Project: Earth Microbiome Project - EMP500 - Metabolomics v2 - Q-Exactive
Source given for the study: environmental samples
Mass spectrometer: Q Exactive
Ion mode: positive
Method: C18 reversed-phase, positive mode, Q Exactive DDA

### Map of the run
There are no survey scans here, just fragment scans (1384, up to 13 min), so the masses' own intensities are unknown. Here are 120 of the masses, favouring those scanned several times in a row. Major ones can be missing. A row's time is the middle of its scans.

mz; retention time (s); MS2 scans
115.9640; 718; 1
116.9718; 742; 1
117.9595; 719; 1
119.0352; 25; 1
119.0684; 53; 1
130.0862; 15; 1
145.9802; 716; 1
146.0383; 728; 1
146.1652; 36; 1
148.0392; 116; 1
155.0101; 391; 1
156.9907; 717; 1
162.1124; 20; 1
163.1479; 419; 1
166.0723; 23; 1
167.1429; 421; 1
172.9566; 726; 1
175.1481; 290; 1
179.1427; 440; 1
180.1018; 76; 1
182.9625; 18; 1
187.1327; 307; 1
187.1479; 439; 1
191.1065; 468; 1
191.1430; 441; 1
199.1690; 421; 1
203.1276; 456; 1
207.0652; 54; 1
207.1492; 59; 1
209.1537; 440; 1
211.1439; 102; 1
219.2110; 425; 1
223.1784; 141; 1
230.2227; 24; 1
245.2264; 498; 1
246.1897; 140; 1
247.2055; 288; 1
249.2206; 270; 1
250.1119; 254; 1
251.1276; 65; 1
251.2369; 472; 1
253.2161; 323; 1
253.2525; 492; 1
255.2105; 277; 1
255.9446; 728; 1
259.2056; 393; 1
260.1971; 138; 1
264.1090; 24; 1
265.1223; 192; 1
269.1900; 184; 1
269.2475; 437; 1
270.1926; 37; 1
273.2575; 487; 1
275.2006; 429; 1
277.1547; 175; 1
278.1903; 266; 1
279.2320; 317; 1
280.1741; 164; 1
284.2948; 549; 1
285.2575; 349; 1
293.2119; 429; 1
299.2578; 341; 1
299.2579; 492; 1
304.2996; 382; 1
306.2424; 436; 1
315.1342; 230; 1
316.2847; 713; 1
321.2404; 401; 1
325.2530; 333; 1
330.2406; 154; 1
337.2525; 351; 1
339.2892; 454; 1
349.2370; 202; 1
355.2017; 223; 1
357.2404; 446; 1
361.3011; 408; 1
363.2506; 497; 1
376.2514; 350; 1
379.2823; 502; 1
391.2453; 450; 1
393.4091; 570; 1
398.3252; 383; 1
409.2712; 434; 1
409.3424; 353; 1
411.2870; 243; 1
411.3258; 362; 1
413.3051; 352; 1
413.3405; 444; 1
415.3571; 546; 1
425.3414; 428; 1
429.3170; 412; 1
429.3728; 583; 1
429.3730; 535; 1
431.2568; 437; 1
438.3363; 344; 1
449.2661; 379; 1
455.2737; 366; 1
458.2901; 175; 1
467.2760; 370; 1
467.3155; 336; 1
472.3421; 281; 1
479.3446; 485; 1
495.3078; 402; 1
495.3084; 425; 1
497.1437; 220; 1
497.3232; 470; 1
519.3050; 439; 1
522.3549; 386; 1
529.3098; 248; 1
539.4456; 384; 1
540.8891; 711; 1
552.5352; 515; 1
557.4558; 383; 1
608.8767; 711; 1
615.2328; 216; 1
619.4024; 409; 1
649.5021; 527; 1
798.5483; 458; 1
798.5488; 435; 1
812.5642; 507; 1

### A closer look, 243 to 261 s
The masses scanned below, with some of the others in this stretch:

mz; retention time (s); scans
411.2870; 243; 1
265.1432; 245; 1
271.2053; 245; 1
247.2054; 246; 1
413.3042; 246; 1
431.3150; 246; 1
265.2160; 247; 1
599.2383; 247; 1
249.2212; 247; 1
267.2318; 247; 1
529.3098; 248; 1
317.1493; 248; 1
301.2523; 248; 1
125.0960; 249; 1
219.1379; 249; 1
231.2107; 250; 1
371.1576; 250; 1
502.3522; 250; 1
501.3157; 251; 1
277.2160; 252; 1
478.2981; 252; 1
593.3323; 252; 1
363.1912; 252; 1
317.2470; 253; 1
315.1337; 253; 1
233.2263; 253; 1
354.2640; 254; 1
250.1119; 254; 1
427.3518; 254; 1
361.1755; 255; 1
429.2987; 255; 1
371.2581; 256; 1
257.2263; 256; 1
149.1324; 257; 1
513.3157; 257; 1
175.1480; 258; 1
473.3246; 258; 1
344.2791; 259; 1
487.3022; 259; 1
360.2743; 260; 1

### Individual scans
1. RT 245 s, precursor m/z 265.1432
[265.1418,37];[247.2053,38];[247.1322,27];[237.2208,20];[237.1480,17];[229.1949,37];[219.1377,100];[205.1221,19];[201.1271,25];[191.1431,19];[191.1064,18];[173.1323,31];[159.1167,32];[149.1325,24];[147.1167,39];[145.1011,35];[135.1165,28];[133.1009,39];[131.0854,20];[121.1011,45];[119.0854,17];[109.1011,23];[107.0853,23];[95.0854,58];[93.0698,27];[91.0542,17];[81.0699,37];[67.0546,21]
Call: C15H21O4+; most likely C15H20O4 as [M+H]+. No structure assigned.
Assigned peaks:
67.0546 C5H7+
81.0699 C6H9+
91.0542 C7H7+
93.0698 C7H9+
95.0854 C7H11+
107.0853 C8H11+
109.1011 C8H13+
119.0854 C9H11+
131.0854 C10H11+
133.1009 C10H13+
145.1011 C11H13+
147.1167 C11H15+
149.1325 C11H17+
159.1167 C12H15+
173.1323 C13H17+
191.1064 C12H15O2+
191.1431 C13H19O+
201.1271 C14H17O+
205.1221 C13H17O2+
219.1377 C14H19O2+
237.1480 C14H21O3+
247.1322 C15H19O3+
265.1418 C15H21O4+ (precursor)

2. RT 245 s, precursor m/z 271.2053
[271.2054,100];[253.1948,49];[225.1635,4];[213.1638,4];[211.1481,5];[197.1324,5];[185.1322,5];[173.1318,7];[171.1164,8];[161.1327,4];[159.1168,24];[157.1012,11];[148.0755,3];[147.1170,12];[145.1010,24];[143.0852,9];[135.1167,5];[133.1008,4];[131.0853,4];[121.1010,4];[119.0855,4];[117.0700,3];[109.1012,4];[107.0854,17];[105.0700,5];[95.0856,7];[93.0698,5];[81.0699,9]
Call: The ion is C19H27O+.
Assigned peaks:
81.0699 C6H9+
93.0698 C7H9+
95.0856 C7H11+
105.0700 C8H9+
107.0854 C8H11+
109.1012 C8H13+
117.0700 C9H9+
119.0855 C9H11+
131.0853 C10H11+
133.1008 C10H13+
143.0852 C11H11+
145.1010 C11H13+
147.1170 C11H15+
157.1012 C12H13+
159.1168 C12H15+
161.1327 C12H17+
171.1164 C13H15+
173.1318 C13H17+
185.1322 C14H17+
197.1324 C15H17+
211.1481 C16H19+
213.1638 C16H21+
225.1635 C17H21+
253.1948 C19H25+
271.2054 C19H27O+ (precursor)

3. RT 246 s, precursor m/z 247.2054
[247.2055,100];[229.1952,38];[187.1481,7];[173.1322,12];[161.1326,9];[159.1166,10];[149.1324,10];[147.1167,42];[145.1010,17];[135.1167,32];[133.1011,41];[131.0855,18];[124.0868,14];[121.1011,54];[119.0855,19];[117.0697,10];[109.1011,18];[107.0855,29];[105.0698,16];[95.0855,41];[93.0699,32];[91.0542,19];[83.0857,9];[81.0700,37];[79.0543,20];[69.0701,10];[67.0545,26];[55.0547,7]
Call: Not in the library, but it fragments like FA 18:4 offset by -30.0106 = -CH2O. So [M+H]+ of C17H26O. The link is tentative.
Assigned peaks:
55.0547 C4H7+
67.0545 C5H7+
69.0701 C5H9+
79.0543 C6H7+
81.0700 C6H9+
83.0857 C6H11+
91.0542 C7H7+
93.0699 C7H9+
95.0855 C7H11+
105.0698 C8H9+
107.0855 C8H11+
109.1011 C8H13+
117.0697 C9H9+
119.0855 C9H11+
131.0855 C10H11+
133.1011 C10H13+
145.1010 C11H13+
147.1167 C11H15+
149.1324 C11H17+
159.1166 C12H15+
161.1326 C12H17+
229.1952 C17H25+
247.2055 C17H27O+ (precursor)

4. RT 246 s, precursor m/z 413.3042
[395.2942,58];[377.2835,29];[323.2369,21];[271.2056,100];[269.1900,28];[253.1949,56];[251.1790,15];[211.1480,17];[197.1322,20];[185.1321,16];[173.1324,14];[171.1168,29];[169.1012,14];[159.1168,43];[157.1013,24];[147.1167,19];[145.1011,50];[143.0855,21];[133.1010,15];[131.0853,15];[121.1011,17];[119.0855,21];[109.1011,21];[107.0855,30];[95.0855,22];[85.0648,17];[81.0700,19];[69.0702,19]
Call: The ion is C27H41O3+. Class: Steroids and steroid derivatives.
Assigned peaks:
69.0702 C5H9+
81.0700 C6H9+
85.0648 C5H9O+
95.0855 C7H11+
107.0855 C8H11+
109.1011 C8H13+
119.0855 C9H11+
131.0853 C10H11+
133.1010 C10H13+
143.0855 C11H11+
145.1011 C11H13+
147.1167 C11H15+
157.1013 C12H13+
159.1168 C12H15+
169.1012 C13H13+
171.1168 C13H15+
173.1324 C13H17+
185.1321 C14H17+
197.1322 C15H17+
211.1480 C16H19+
251.1790 C19H23+
253.1949 C19H25+
269.1900 C19H25O+
271.2056 C19H27O+
323.2369 C23H31O+
377.2835 C27H37O+
395.2942 C27H39O2+

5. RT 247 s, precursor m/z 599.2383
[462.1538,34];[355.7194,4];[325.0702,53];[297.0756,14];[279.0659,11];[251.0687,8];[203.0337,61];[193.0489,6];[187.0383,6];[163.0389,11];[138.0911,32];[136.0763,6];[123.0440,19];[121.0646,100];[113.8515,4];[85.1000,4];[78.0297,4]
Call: C34H35N2O8+; most likely C34H34N2O8 as [M+H]+. No structure assigned.
Assigned peaks:
121.0646 C8H9O+
123.0440 C7H7O2+
136.0763 C8H10NO+
138.0911 C8H12NO+
163.0389 C9H7O3+
187.0383 C11H7O3+
193.0489 C10H9O4+
203.0337 C11H7O4+
279.0659 C17H11O4+
297.0756 C17H13O5+
325.0702 C18H13O6+
462.1538 C26H24NO7+
Ranked candidates for C34H34N2O8 [M+H]+:
O=C(NCCc1ccc(O)cc1)C(=Cc1ccc(O)c(O)c1)C(Cc1ccc(O)c(O)c1)C(=O)NCCc1ccc(O)cc1 (in silico) (16%)
O=C(NCCc1ccc(O)cc1)C1Cc2cc(O)c(O)cc2C(c2ccc(O)c(O)c2)C1C(=O)NCCc1ccc(O)cc1 (in silico) (4%)
something else (80%)

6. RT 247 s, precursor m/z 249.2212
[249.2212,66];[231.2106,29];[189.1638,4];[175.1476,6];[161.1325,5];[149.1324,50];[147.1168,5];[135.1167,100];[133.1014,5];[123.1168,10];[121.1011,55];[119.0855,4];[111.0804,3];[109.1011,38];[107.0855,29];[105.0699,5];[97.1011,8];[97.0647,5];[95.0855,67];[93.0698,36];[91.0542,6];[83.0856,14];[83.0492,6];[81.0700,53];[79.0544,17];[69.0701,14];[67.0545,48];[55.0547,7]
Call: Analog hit: FA 16:1 | [M+H-H2O]+ | delta +12.0000 | +C. Ion formula C17H29O+.
Assigned peaks:
55.0547 C4H7+
67.0545 C5H7+
69.0701 C5H9+
79.0544 C6H7+
81.0700 C6H9+
83.0492 C5H7O+
83.0856 C6H11+
91.0542 C7H7+
93.0698 C7H9+
95.0855 C7H11+
97.0647 C6H9O+
97.1011 C7H13+
105.0699 C8H9+
107.0855 C8H11+
109.1011 C8H13+
111.0804 C7H11O+
119.0855 C9H11+
123.1168 C9H15+
133.1014 C10H13+
147.1168 C11H15+
149.1324 C11H17+
161.1325 C12H17+
175.1476 C13H19+
189.1638 C14H21+
231.2106 C17H27+
249.2212 C17H29O+ (precursor)

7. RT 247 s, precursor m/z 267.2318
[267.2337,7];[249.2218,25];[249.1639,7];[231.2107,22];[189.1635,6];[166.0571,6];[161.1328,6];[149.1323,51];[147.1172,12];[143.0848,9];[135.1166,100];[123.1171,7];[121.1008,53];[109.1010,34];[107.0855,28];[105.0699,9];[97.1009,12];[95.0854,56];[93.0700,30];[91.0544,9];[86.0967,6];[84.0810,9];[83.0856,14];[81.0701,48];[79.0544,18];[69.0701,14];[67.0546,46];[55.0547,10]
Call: The ion is C17H31O2+.
Assigned peaks:
55.0547 C4H7+
67.0546 C5H7+
69.0701 C5H9+
79.0544 C6H7+
81.0701 C6H9+
83.0856 C6H11+
91.0544 C7H7+
93.0700 C7H9+
95.0854 C7H11+
97.1009 C7H13+
105.0699 C8H9+
107.0855 C8H11+
109.1010 C8H13+
123.1171 C9H15+
149.1323 C11H17+
189.1635 C14H21+
231.2107 C17H27+
249.2218 C17H29O+
267.2337 C17H31O2+ (precursor)

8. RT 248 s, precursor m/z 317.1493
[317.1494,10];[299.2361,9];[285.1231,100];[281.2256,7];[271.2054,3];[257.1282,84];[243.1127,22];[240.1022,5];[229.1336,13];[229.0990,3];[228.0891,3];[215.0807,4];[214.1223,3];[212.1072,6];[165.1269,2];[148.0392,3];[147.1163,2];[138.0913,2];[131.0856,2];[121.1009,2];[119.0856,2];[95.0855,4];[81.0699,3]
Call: C17H21N2O4+; most likely C17H20N2O4 as [M+H]+. No structure assigned.
Assigned peaks:
95.0855 C7H11+
212.1072 C14H14NO+
229.1336 C14H17N2O+
240.1022 C15H14NO2+
243.1127 C14H15N2O2+
257.1282 C15H17N2O2+
285.1231 C16H17N2O3+
317.1494 C17H21N2O4+ (precursor)

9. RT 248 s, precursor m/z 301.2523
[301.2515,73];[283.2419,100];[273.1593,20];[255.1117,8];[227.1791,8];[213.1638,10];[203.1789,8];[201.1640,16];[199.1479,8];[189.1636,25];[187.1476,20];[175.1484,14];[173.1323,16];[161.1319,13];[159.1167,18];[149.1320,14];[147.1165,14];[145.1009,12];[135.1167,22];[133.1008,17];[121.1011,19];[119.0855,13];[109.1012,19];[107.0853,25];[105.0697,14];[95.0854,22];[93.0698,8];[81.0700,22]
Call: The ion is C21H33O+. Class: Steroids and steroid derivatives.
Assigned peaks:
81.0700 C6H9+
93.0698 C7H9+
95.0854 C7H11+
105.0697 C8H9+
107.0853 C8H11+
109.1012 C8H13+
119.0855 C9H11+
133.1008 C10H13+
145.1009 C11H13+
147.1165 C11H15+
149.1320 C11H17+
159.1167 C12H15+
161.1319 C12H17+
173.1323 C13H17+
175.1484 C13H19+
187.1476 C14H19+
189.1636 C14H21+
199.1479 C15H19+
201.1640 C15H21+
203.1789 C15H23+
213.1638 C16H21+
227.1791 C17H23+
283.2419 C21H31+
301.2515 C21H33O+ (precursor)

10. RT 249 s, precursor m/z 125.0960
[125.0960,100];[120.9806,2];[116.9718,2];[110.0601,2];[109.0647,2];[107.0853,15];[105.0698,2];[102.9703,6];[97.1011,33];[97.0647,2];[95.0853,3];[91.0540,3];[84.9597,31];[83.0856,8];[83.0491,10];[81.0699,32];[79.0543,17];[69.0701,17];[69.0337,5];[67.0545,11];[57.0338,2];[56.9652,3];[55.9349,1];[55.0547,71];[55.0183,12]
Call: The ion is C8H13O+.
Assigned peaks:
55.0183 C3H3O+
55.0547 C4H7+
67.0545 C5H7+
69.0337 C4H5O+
69.0701 C5H9+
79.0543 C6H7+
81.0699 C6H9+
83.0491 C5H7O+
83.0856 C6H11+
97.1011 C7H13+
107.0853 C8H11+
125.0960 C8H13O+ (precursor)

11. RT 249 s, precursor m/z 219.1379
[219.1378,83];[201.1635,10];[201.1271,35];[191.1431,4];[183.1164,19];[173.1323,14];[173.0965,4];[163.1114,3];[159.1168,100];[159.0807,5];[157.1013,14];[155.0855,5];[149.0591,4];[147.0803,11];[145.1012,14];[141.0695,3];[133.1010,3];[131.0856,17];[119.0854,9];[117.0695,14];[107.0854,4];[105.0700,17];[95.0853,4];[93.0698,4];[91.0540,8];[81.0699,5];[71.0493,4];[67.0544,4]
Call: The ion is C14H19O2+.
Assigned peaks:
67.0544 C5H7+
81.0699 C6H9+
91.0540 C7H7+
93.0698 C7H9+
95.0853 C7H11+
105.0700 C8H9+
107.0854 C8H11+
117.0695 C9H9+
119.0854 C9H11+
131.0856 C10H11+
145.1012 C11H13+
147.0803 C10H11O+
149.0591 C9H9O2+
155.0855 C12H11+
157.1013 C12H13+
159.0807 C11H11O+
159.1168 C12H15+
173.1323 C13H17+
183.1164 C14H15+
201.1271 C14H17O+
219.1378 C14H19O2+ (precursor)

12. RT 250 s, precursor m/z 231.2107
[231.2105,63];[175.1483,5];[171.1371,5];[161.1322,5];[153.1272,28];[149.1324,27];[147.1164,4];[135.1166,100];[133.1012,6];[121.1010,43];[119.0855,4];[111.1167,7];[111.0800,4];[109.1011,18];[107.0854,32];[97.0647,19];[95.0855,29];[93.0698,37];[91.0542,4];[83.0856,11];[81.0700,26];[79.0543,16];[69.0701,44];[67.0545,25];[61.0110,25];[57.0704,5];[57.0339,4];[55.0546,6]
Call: The ion is C17H27+.
Assigned peaks:
55.0546 C4H7+
57.0704 C4H9+
67.0545 C5H7+
69.0701 C5H9+
79.0543 C6H7+
81.0700 C6H9+
83.0856 C6H11+
91.0542 C7H7+
93.0698 C7H9+
95.0855 C7H11+
107.0854 C8H11+
109.1011 C8H13+
111.1167 C8H15+
119.0855 C9H11+
133.1012 C10H13+
149.1324 C11H17+
161.1322 C12H17+
175.1483 C13H19+
231.2105 C17H27+ (precursor)
Ranked candidates for C17H28O [M+H-H2O]+:
OC1(C2CCC3CCCCC3C2)C2CCCCC21 (5%)
8-(cyclohepten-1-yl)spiro[4.5]decan-8-ol, OC1(C2=CCCCCC2)CCC2(CCCC2)CC1 (5%)
di(cycloocten-1-yl)methanol, OC(C1=CCCCCCC1)C1=CCCCCCC1 (4%)
something else (86%)

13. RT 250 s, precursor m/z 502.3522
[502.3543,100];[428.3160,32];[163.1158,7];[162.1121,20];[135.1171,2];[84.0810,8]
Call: Tentative composition C30H48NO5+.
Assigned peaks:
84.0810 C5H10N+
162.1121 C7H16NO3+
428.3160 C27H42NO3+
502.3543 C30H48NO5+ (precursor)

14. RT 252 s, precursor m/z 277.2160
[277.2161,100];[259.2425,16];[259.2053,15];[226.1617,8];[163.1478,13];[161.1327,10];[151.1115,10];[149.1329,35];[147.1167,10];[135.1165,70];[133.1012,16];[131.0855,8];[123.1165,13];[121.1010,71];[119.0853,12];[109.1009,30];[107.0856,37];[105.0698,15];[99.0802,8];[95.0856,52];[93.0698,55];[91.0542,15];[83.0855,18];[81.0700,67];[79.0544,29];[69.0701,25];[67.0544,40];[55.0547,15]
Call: The ion is C18H29O2+.
Assigned peaks:
55.0547 C4H7+
67.0544 C5H7+
69.0701 C5H9+
79.0544 C6H7+
81.0700 C6H9+
83.0855 C6H11+
91.0542 C7H7+
93.0698 C7H9+
95.0856 C7H11+
99.0802 C6H11O+
105.0698 C8H9+
107.0856 C8H11+
109.1009 C8H13+
119.0853 C9H11+
123.1165 C9H15+
131.0855 C10H11+
133.1012 C10H13+
147.1167 C11H15+
149.1329 C11H17+
151.1115 C10H15O+
161.1327 C12H17+
163.1478 C12H19+
259.2053 C18H27O+
277.2161 C18H29O2+ (precursor)

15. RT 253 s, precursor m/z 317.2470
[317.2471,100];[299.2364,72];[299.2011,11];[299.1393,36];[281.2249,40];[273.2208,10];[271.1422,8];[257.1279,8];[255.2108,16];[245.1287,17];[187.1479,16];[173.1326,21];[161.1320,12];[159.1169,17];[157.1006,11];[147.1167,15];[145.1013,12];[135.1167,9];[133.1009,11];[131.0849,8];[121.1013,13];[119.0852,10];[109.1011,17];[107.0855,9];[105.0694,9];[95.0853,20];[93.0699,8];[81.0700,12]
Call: The ion is C21H33O2+. Class: Steroids and steroid derivatives.
Assigned peaks:
81.0700 C6H9+
93.0699 C7H9+
95.0853 C7H11+
105.0694 C8H9+
107.0855 C8H11+
109.1011 C8H13+
119.0852 C9H11+
131.0849 C10H11+
133.1009 C10H13+
145.1013 C11H13+
147.1167 C11H15+
157.1006 C12H13+
159.1169 C12H15+
161.1320 C12H17+
173.1326 C13H17+
187.1479 C14H19+
255.2108 C19H27+
273.2208 C19H29O+
299.2364 C21H31O+
317.2471 C21H33O2+ (precursor)

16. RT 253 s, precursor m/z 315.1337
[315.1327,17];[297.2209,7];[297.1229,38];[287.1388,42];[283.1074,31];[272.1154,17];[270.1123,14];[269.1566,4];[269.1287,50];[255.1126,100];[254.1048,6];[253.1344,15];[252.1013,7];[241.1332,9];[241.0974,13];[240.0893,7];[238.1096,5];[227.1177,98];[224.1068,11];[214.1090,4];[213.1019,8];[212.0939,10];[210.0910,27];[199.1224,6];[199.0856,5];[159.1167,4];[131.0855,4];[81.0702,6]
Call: C17H19N2O4+; most likely C17H18N2O4 as [M+H]+. No structure assigned.
Assigned peaks:
81.0702 C6H9+
131.0855 C10H11+
159.1167 C12H15+
199.0856 C12H11N2O+
199.1224 C13H15N2+
210.0910 C14H12NO+
213.1019 C13H13N2O+
224.1068 C15H14NO+
227.1177 C14H15N2O+
241.0974 C14H13N2O2+
241.1332 C15H17N2O+
252.1013 C16H14NO2+
253.1344 C16H17N2O+
255.1126 C15H15N2O2+
269.1287 C16H17N2O2+
270.1123 C16H16NO3+
272.1154 C15H16N2O3+•
283.1074 C16H15N2O3+
287.1388 C16H19N2O3+
297.1229 C17H17N2O3+
315.1327 C17H19N2O4+ (precursor)
Ranked candidates for C17H18N2O4 [M+H]+:
C=CC1=C(C)C(=O)NC1=Cc1[nH]c(C=O)c(CCC(=O)O)c1C (18%)
C=CC1=C(C)C(=Cc2[nH]c(C=O)c(CCC(=O)O)c2C)NC1=O (9%)
something else (73%)

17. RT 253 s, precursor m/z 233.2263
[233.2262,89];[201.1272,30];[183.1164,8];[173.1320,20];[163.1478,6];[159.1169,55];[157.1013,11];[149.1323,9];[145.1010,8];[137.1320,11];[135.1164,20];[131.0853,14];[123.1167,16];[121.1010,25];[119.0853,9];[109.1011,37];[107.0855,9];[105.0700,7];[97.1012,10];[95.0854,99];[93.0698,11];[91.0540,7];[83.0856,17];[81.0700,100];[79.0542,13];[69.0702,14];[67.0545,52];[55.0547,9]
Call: The ion is C17H29+.
Assigned peaks:
55.0547 C4H7+
67.0545 C5H7+
69.0702 C5H9+
79.0542 C6H7+
81.0700 C6H9+
83.0856 C6H11+
91.0540 C7H7+
93.0698 C7H9+
95.0854 C7H11+
97.1012 C7H13+
105.0700 C8H9+
107.0855 C8H11+
109.1011 C8H13+
119.0853 C9H11+
123.1167 C9H15+
137.1320 C10H17+
149.1323 C11H17+
163.1478 C12H19+
233.2262 C17H29+ (precursor)
Ranked candidates for C17H30O [M+H-H2O]+:
heptadeca-7,9,12-trien-6-ol, CCCCC=CCC=CC=CC(O)CCCCC (11%)
C=CCCCCCC(O)C=CC=CCCCCC (in silico) (4%)
something else (85%)

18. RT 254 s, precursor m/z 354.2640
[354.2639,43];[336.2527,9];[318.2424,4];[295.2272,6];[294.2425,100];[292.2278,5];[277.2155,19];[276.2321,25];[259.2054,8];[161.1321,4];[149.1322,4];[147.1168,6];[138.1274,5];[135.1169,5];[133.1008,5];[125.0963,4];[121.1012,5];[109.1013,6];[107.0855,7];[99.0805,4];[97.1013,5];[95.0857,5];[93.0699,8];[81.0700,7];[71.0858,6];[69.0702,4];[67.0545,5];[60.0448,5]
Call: The ion is C20H36NO4+.
Assigned peaks:
60.0448 C2H6NO+
67.0545 C5H7+
69.0702 C5H9+
71.0858 C5H11+
81.0700 C6H9+
93.0699 C7H9+
95.0857 C7H11+
97.1013 C7H13+
99.0805 C6H11O+
107.0855 C8H11+
109.1013 C8H13+
125.0963 C8H13O+
133.1008 C10H13+
138.1274 C9H16N+
147.1168 C11H15+
149.1322 C11H17+
161.1321 C12H17+
259.2054 C18H27O+
276.2321 C18H30NO+
277.2155 C18H29O2+
292.2278 C18H30NO2+
294.2425 C18H32NO2+
295.2272 C18H31O3+
318.2424 C20H32NO2+
336.2527 C20H34NO3+
354.2639 C20H36NO4+ (precursor)

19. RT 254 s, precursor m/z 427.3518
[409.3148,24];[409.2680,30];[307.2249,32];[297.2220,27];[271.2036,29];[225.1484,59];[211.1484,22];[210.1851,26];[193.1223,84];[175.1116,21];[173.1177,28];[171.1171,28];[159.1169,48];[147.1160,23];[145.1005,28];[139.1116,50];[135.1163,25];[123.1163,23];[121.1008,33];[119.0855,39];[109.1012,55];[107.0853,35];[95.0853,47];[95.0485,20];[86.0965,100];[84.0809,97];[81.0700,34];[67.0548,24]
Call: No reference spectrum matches. Formula candidates: C24H47N2O4+, score 0.21. By mass alone: 173.1177 C9H17O3+, 171.1171 C13H15+, 159.1169 C12H15+, 139.1116 C9H15O+, 123.1163 C9H15+, 119.0855 C9H11+, 109.1012 C8H13+, 107.0853 C8H11+, 95.0853 C7H11+, 86.0965 C5H12N+, 84.0809 C5H10N+, 81.0700 C6H9+. Often a marker: 86.0965 (leucine or isoleucine immonium), 84.0809 (lysine or pipecolate immonium); isomers are possible.

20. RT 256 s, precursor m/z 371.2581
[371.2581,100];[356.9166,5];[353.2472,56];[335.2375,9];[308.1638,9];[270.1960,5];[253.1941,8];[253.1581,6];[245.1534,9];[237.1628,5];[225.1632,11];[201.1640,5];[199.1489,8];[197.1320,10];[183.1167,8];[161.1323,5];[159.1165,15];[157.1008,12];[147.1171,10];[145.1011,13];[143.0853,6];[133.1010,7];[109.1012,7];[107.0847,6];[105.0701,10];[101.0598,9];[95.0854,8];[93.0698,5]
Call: C24H35O3+; most likely C24H38O5 as [M+H-2H2O]+. No structure assigned.
Assigned peaks:
93.0698 C7H9+
95.0854 C7H11+
101.0598 C5H9O2+
105.0701 C8H9+
107.0847 C8H11+
109.1012 C8H13+
133.1010 C10H13+
143.0853 C11H11+
145.1011 C11H13+
147.1171 C11H15+
157.1008 C12H13+
159.1165 C12H15+
161.1323 C12H17+
183.1167 C14H15+
197.1320 C15H17+
199.1489 C15H19+
201.1640 C15H21+
225.1632 C17H21+
237.1628 C18H21+
245.1534 C16H21O2+
253.1581 C18H21O+
253.1941 C19H25+
335.2375 C24H31O+
353.2472 C24H33O2+
371.2581 C24H35O3+ (precursor)

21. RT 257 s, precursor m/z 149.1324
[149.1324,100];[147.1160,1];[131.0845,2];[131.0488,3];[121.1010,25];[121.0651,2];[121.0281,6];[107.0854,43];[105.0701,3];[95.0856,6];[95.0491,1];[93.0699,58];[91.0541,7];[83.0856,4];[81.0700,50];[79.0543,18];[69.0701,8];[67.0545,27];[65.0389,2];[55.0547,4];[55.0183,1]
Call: The ion is C11H17+. May be an in-source fragment.
Assigned peaks:
55.0547 C4H7+
67.0545 C5H7+
69.0701 C5H9+
79.0543 C6H7+
81.0700 C6H9+
83.0856 C6H11+
91.0541 C7H7+
93.0699 C7H9+
95.0856 C7H11+
105.0701 C8H9+
107.0854 C8H11+
149.1324 C11H17+ (precursor)

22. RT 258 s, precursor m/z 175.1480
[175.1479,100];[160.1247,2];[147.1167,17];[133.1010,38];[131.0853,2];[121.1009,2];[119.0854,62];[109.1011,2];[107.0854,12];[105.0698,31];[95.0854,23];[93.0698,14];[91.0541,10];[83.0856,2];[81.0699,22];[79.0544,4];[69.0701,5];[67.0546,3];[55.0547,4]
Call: The ion is C13H19+.
Assigned peaks:
55.0547 C4H7+
67.0546 C5H7+
69.0701 C5H9+
79.0544 C6H7+
81.0699 C6H9+
91.0541 C7H7+
93.0698 C7H9+
95.0854 C7H11+
105.0698 C8H9+
107.0854 C8H11+
119.0854 C9H11+
133.1010 C10H13+
147.1167 C11H15+
175.1479 C13H19+ (precursor)

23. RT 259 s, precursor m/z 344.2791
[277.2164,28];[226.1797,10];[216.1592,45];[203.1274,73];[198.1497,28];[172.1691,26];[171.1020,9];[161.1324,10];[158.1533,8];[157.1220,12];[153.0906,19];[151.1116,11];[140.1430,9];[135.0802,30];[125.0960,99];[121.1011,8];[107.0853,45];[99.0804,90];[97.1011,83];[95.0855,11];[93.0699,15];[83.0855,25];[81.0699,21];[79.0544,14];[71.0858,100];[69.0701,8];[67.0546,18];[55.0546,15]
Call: The ion is C19H38NO4+.
Assigned peaks:
55.0546 C4H7+
67.0546 C5H7+
69.0701 C5H9+
71.0858 C5H11+
79.0544 C6H7+
81.0699 C6H9+
83.0855 C6H11+
93.0699 C7H9+
95.0855 C7H11+
97.1011 C7H13+
99.0804 C6H11O+
107.0853 C8H11+
125.0960 C8H13O+
135.0802 C9H11O+
151.1116 C10H15O+
153.0906 C9H13O2+
157.1220 C9H17O2+
158.1533 C9H20NO+
161.1324 C12H17+
171.1020 C9H15O3+
172.1691 C10H22NO+
198.1497 C11H20NO2+
203.1274 C10H19O4+
216.1592 C11H22NO3+
226.1797 C13H24NO2+
277.2164 C18H29O2+

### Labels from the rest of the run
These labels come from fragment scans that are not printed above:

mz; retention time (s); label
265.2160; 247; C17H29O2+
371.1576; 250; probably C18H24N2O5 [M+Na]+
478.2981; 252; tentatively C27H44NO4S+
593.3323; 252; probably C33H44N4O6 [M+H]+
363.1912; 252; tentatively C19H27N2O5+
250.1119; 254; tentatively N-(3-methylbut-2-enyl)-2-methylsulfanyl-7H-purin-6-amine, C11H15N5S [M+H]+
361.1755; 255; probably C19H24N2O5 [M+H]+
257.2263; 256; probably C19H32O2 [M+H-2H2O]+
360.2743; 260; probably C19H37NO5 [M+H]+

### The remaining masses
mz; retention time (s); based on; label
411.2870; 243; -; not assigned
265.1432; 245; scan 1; probably C15H20O4 [M+H]+
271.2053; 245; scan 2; C19H27O+
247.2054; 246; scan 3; probably C17H26O [M+H]+
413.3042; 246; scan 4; C27H41O3+
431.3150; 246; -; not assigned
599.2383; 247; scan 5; probably C34H34N2O8 [M+H]+
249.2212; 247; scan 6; C17H29O+
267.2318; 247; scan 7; C17H31O2+
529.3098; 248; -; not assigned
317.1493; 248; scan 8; probably C17H20N2O4 [M+H]+
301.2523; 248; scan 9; C21H33O+
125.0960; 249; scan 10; C8H13O+
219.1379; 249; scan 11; C14H19O2+
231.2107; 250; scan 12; C17H27+
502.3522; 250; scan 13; tentatively C30H48NO5+
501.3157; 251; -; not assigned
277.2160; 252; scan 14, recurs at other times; C18H29O2+ (perhaps background, or a peak's tail)
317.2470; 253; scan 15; C21H33O2+
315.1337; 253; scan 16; probably C17H18N2O4 [M+H]+
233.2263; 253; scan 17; C17H29+
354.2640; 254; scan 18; C20H36NO4+
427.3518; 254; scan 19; not assigned
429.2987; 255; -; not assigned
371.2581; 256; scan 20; probably C24H38O5 [M+H-2H2O]+
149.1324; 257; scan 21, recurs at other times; C11H17+ (perhaps background, or a peak's tail)
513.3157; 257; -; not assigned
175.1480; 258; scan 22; C13H19+
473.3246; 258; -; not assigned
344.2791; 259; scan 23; C19H38NO4+
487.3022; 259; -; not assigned